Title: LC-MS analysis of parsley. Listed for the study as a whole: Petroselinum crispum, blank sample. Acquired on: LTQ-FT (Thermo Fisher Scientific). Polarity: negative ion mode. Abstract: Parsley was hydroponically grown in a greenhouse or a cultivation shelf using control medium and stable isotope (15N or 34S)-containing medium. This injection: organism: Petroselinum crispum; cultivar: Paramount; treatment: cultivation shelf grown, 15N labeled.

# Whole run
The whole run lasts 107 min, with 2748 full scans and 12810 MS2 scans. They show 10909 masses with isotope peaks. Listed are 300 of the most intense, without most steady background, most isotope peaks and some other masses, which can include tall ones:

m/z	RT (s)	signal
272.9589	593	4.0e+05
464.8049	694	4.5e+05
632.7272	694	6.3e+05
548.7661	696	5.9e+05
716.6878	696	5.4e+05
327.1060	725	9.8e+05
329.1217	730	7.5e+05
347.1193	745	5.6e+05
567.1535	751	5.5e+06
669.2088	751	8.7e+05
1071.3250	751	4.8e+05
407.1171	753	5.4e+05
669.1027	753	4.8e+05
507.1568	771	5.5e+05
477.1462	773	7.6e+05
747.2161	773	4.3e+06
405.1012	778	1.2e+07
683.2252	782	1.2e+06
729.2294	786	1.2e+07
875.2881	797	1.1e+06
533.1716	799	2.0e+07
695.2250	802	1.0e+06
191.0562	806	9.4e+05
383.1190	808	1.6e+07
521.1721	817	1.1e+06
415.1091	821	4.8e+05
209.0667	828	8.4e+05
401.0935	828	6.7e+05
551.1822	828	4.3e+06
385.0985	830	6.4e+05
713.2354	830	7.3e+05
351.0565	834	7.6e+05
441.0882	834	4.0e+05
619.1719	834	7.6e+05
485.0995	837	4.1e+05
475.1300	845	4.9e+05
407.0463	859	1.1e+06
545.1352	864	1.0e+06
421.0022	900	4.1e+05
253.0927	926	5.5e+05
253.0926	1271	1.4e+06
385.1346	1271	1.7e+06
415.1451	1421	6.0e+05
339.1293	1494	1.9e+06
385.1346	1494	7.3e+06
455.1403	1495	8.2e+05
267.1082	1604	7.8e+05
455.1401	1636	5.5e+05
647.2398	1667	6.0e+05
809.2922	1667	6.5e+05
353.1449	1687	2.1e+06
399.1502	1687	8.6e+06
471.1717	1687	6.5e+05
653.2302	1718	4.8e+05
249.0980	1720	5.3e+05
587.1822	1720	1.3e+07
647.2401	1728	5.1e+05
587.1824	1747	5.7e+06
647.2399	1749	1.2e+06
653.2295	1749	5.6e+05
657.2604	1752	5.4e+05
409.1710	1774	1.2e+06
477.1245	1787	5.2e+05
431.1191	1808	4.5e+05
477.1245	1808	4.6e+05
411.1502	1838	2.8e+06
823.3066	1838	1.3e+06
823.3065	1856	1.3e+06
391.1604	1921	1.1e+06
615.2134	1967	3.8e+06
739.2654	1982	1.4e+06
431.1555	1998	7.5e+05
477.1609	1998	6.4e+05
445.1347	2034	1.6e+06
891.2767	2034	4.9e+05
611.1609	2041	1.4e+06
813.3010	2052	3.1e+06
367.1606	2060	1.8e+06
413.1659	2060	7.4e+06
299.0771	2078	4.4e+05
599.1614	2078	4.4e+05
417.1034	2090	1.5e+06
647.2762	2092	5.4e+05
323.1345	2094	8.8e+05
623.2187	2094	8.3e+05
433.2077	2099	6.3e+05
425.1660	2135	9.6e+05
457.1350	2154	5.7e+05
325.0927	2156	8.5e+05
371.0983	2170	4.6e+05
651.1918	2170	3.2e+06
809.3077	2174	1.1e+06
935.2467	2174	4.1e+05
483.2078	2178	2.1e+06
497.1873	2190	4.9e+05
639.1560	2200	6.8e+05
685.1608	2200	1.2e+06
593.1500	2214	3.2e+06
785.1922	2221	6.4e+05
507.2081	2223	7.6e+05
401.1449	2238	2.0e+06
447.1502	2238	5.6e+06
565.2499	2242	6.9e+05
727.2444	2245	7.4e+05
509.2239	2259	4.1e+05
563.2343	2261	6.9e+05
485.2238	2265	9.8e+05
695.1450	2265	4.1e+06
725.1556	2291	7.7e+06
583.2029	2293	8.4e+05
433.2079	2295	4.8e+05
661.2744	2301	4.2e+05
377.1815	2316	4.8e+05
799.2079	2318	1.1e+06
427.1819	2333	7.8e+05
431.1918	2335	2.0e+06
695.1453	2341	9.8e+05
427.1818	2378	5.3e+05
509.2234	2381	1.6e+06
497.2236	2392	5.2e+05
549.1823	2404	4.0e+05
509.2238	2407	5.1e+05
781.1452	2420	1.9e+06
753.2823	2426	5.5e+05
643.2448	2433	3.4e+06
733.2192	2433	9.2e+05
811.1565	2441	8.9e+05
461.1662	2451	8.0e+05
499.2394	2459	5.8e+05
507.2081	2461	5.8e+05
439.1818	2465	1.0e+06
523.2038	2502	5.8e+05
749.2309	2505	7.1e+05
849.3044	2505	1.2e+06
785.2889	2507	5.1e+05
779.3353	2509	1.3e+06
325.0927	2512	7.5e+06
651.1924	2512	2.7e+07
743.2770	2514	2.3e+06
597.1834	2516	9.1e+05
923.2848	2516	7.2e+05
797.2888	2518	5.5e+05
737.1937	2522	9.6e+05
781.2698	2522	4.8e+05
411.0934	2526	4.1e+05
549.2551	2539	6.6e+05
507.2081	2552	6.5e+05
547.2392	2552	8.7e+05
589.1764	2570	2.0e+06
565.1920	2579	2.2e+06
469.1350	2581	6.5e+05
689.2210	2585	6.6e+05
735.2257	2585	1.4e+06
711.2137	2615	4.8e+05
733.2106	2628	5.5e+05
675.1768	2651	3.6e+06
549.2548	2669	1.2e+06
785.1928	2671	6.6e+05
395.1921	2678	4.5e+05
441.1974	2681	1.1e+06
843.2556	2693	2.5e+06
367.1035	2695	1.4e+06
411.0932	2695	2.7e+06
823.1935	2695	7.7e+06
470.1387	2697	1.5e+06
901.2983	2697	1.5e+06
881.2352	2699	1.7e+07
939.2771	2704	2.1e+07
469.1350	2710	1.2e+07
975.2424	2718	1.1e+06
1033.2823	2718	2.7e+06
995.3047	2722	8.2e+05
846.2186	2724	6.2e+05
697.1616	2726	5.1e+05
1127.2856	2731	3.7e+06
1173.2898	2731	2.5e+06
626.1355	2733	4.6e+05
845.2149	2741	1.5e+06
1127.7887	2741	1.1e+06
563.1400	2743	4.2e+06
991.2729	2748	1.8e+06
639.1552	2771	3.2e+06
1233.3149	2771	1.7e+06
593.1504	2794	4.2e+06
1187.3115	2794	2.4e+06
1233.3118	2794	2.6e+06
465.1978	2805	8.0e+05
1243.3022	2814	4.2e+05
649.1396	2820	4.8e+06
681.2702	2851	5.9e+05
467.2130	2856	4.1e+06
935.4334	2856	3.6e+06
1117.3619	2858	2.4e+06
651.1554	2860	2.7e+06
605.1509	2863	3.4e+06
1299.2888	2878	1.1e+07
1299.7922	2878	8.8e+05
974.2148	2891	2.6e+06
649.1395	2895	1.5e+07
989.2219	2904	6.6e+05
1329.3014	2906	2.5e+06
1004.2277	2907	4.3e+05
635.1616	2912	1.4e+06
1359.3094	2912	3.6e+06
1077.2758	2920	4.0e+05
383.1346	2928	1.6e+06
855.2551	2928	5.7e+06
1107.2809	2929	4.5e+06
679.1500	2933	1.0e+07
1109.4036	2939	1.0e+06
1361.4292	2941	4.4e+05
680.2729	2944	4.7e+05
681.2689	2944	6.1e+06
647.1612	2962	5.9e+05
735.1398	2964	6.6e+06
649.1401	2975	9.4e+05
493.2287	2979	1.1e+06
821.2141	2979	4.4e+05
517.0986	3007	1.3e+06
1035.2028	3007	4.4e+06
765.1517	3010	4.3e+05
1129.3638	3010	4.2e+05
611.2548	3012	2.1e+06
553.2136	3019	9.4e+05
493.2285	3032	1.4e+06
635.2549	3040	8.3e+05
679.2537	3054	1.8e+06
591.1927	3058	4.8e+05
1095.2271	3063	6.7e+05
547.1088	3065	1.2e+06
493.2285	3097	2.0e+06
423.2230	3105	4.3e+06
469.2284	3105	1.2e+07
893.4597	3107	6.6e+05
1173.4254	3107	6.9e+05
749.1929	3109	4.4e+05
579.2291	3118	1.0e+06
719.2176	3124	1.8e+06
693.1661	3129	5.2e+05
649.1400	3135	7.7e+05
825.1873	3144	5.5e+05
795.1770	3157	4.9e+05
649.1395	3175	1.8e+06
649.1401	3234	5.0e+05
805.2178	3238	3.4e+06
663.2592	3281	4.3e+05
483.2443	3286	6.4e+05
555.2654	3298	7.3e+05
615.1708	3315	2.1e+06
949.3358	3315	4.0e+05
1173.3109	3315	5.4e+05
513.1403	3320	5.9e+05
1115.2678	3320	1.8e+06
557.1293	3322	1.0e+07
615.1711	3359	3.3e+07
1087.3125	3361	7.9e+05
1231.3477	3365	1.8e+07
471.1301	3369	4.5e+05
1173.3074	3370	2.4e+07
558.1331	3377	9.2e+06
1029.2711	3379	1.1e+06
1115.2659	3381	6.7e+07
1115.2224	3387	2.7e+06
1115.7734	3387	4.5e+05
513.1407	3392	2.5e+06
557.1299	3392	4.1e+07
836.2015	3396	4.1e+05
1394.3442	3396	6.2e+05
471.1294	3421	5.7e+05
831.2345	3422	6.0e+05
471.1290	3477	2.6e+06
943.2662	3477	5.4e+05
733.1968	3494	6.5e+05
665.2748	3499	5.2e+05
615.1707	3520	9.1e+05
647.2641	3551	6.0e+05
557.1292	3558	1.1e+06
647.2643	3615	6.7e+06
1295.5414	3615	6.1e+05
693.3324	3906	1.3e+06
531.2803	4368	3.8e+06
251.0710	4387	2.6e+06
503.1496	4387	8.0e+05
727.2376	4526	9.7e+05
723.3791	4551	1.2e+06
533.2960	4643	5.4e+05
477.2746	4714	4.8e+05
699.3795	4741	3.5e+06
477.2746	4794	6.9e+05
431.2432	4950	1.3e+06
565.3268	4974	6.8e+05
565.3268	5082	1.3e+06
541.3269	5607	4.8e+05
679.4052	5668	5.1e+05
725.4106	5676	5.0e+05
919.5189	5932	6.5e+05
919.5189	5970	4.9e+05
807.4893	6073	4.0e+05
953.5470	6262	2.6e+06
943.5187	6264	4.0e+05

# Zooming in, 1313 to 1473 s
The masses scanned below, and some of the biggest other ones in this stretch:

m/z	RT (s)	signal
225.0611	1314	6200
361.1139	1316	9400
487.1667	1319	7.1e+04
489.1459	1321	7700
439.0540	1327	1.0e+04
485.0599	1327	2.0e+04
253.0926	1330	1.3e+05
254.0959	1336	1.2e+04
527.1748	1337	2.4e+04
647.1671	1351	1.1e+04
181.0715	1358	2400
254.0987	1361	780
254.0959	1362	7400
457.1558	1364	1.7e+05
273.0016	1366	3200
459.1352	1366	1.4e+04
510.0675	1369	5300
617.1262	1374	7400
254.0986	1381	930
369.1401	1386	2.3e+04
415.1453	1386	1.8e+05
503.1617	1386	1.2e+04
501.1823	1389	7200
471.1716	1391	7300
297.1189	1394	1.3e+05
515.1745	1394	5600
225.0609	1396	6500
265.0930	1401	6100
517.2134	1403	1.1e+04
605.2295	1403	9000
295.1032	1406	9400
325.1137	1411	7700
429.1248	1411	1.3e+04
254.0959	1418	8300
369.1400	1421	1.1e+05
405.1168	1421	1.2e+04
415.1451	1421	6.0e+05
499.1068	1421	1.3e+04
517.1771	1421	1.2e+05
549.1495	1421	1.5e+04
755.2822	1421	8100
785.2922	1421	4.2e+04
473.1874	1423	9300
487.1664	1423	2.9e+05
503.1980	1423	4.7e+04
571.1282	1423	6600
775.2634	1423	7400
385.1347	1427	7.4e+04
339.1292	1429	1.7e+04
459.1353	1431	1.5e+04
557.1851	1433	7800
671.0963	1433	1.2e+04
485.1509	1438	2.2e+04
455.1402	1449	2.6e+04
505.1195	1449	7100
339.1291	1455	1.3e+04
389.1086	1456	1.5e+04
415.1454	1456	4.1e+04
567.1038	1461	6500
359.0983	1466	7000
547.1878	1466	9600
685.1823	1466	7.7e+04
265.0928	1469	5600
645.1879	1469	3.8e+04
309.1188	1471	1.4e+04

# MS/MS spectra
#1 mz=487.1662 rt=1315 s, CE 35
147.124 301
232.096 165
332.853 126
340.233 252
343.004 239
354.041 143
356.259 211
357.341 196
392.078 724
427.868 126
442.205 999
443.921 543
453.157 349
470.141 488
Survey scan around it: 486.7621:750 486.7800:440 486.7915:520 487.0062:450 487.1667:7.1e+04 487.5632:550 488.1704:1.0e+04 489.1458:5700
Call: Precursor loses NH3 to 470.141. No formula scored well. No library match.

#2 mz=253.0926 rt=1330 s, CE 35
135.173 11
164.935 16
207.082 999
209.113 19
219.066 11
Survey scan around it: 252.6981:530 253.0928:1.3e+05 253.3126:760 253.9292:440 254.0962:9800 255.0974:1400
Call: Best ion formula, uncertain: C9H17O8-. Much of the strong signal is not assigned to this ion.

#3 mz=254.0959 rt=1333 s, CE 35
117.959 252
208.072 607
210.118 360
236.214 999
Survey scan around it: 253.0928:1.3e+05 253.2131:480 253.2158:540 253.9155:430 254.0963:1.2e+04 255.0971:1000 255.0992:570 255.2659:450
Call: Best ion formula, uncertain: C9H17O8-. The selected precursor is its M+1 isotope peak.

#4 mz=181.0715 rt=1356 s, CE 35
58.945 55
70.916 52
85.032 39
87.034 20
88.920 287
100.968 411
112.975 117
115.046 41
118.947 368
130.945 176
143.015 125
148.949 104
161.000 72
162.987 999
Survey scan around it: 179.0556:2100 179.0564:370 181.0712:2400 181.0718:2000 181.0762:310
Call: Best ion formula, uncertain: C6H13O6-. Much of the strong signal is not assigned to this ion.

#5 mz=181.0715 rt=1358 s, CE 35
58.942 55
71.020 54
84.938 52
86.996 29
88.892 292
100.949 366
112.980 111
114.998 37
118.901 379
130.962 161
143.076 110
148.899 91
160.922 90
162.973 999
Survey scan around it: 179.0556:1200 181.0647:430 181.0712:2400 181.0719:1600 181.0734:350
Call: Best ion formula, uncertain: C6H13O6-. Much of the strong signal is not assigned to this ion. The spectrum may be mixed.

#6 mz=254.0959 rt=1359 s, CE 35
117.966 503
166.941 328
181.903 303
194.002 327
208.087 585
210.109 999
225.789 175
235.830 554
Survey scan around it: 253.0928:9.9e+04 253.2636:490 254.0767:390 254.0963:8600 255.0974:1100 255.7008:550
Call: Best ion formula, uncertain: C9H17O8-. The selected precursor is its M+1 isotope peak.

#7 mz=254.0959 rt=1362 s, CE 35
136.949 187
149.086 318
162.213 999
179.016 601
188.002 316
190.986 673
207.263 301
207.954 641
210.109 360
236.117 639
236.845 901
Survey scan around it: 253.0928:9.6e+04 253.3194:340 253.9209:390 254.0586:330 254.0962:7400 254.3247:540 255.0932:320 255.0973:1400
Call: Best ion formula, uncertain: C9H17O8-. The selected precursor is its M+1 isotope peak.

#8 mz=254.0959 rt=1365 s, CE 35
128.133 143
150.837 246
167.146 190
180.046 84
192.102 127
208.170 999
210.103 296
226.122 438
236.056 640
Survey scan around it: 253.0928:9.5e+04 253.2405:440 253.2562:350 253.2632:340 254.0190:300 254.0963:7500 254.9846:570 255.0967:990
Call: Best ion formula, uncertain: C9H17O8-. The selected precursor is its M+1 isotope peak.

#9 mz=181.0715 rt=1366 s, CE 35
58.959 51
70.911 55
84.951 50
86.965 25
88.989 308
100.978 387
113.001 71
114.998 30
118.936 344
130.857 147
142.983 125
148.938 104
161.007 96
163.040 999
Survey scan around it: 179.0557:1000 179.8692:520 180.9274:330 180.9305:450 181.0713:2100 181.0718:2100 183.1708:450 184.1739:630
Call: Best ion formula, uncertain: C6H13O6-. Much of the strong signal is not assigned to this ion. The spectrum may be mixed.

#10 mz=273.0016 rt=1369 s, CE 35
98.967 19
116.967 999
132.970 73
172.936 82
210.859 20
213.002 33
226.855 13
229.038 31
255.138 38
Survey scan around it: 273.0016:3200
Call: Reads as inorganic or metal-containing ion.

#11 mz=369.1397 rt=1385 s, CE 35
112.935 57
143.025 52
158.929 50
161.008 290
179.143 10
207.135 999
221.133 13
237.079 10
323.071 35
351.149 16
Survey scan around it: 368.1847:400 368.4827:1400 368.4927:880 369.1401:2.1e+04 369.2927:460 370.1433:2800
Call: Ranked ion formulas (unconfirmed): C15H21N4O7- 0.10. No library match.

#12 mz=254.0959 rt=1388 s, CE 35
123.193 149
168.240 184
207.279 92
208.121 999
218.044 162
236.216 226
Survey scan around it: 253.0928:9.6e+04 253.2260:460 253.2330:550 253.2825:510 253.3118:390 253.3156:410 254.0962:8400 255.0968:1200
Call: Best ion formula, uncertain: C9H17O8-. The selected precursor is its M+1 isotope peak.

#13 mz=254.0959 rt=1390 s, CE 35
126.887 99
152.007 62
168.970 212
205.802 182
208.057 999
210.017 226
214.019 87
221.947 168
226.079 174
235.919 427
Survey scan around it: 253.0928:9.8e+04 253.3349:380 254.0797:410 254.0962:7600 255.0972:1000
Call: Best ion formula, uncertain: C9H17O8-. The selected precursor is its M+1 isotope peak.

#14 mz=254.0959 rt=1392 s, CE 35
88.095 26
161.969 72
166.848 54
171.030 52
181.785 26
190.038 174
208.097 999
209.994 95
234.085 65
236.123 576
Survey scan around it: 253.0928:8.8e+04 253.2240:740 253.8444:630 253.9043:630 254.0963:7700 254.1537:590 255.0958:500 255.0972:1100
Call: Best ion formula, uncertain: C9H17O8-. The selected precursor is its M+1 isotope peak.

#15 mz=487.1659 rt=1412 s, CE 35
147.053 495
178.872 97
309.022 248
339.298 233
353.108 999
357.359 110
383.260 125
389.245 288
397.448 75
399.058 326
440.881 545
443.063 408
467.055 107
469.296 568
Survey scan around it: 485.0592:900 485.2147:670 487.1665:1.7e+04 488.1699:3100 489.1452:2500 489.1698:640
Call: Best ion formula, uncertain: C18H31O15-. Much of the strong signal is not assigned to this ion.

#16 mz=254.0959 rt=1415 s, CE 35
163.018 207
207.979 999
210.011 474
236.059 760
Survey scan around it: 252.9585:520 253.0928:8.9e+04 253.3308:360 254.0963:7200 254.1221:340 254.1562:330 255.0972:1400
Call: Best ion formula, uncertain: C9H17O8-. The selected precursor is its M+1 isotope peak.

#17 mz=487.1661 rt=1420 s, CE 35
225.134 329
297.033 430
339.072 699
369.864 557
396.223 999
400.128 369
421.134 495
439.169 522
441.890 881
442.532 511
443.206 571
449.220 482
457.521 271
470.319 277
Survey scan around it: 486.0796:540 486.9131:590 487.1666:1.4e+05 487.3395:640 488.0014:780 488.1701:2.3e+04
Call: Best ion formula, uncertain: C18H31O15-. Much of the strong signal is not assigned to this ion.

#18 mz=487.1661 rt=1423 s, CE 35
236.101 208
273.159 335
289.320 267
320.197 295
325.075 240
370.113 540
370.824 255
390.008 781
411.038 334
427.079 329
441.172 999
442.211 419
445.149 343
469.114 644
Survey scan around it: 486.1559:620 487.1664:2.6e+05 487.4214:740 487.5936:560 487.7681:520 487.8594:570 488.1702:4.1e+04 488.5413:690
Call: Best ion formula, uncertain: C18H31O15-. This scan alone may not settle the call. Much of the strong signal is not assigned to this ion.

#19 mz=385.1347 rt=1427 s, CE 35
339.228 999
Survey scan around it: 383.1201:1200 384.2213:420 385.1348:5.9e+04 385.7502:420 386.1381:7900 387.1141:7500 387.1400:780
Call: Best ion formula, uncertain: C14H25O12-. Another ion of the same compound would help confirm this. Much of the strong signal is not assigned to this ion.

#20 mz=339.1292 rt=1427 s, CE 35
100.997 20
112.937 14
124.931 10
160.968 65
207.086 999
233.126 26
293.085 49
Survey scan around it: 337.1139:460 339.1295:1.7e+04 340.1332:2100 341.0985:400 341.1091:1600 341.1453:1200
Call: Best ion formula, uncertain: C13H23O10-.

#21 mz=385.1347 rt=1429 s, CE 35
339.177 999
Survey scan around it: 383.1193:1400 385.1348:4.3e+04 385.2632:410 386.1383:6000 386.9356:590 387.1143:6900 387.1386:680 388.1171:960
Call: Best ion formula, uncertain: C14H25O12-. Another ion of the same compound would help confirm this. Much of the strong signal is not assigned to this ion.

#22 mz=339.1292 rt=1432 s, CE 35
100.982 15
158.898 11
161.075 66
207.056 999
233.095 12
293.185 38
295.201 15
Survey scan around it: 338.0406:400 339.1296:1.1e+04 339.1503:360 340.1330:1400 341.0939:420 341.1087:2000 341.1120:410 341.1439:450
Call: Ranked ion formulas (unconfirmed): C18H19N4OS- 0.14. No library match.

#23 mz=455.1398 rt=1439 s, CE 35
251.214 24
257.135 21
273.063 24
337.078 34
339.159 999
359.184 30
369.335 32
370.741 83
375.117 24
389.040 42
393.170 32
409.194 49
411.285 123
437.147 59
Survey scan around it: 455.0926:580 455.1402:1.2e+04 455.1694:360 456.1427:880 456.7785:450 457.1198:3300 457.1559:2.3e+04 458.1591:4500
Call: Ranked ion formulas (unconfirmed): C22H23N4O5S- 0.08. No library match.

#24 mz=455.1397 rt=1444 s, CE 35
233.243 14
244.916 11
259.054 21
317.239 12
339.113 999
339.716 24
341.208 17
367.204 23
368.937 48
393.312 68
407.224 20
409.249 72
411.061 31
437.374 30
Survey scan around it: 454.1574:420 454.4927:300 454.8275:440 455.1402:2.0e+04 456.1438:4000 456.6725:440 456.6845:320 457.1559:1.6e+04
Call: Ranked ion formulas (unconfirmed): C22H23N4O5S- 0.08. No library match.

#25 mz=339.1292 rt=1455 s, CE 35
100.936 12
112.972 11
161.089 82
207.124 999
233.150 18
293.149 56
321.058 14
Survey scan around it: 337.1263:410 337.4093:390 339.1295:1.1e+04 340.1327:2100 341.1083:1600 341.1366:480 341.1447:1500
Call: Ranked ion formulas (unconfirmed): C13H23O10- 0.58. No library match.

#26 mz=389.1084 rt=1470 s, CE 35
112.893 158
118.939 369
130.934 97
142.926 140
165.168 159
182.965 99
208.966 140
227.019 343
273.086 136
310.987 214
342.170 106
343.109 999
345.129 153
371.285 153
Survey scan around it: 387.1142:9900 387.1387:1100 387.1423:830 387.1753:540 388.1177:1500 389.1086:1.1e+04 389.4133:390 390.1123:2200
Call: Best ion formula, uncertain: C16H21O11-. Much of the strong signal is not assigned to this ion.

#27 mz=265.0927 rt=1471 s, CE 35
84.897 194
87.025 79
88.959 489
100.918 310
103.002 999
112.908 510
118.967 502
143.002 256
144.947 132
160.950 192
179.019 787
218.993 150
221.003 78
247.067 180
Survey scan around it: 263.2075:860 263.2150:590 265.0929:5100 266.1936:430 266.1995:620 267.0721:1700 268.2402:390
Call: Best ion formula, uncertain: C10H17O8-. Much of the strong signal is not assigned to this ion.

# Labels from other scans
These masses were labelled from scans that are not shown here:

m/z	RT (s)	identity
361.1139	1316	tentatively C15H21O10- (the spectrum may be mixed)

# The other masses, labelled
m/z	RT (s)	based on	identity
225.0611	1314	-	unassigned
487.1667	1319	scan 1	unassigned
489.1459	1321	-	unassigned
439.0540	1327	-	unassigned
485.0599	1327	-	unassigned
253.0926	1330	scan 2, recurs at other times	tentatively C9H17O8- (the spectrum may be mixed) (perhaps background, or a peak's tail)
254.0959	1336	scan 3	perhaps an isotope peak of C9H17O8-
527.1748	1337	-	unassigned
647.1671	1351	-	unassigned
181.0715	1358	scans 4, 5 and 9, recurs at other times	tentatively C6H13O6- (the spectrum may be mixed) (perhaps background, or a peak's tail)
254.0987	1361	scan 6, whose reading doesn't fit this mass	unassigned
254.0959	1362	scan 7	perhaps an isotope peak of C9H17O8-
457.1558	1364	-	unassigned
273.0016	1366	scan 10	probably an inorganic or metal-containing ion
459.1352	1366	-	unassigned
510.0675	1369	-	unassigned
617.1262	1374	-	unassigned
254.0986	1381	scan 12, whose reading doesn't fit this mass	unassigned
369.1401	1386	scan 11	unassigned
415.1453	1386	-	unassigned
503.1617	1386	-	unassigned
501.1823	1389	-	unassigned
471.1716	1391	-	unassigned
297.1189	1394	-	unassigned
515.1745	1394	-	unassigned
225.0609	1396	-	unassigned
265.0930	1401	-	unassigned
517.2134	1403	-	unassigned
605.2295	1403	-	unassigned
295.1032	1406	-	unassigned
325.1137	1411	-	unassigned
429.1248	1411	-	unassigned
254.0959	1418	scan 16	perhaps an isotope peak of C9H17O8-
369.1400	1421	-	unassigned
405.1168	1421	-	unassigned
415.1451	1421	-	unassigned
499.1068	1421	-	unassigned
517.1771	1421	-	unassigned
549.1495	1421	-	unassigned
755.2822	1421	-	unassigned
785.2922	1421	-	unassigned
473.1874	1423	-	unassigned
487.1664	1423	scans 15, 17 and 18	tentatively C18H31O15- (the spectrum may be mixed)
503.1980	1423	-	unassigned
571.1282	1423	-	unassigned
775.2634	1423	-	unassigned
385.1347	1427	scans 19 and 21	tentatively C14H25O12- (the spectrum may be mixed)
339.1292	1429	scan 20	tentatively C13H23O10-
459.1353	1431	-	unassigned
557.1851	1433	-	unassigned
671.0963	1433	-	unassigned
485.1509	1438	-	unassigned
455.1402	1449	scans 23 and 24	unassigned
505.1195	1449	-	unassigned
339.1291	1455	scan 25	unassigned
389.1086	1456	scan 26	tentatively C16H21O11- (the spectrum may be mixed)
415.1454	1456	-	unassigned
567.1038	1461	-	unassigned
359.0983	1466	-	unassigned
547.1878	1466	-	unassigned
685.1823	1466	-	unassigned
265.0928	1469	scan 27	tentatively C10H17O8- (the spectrum may be mixed)
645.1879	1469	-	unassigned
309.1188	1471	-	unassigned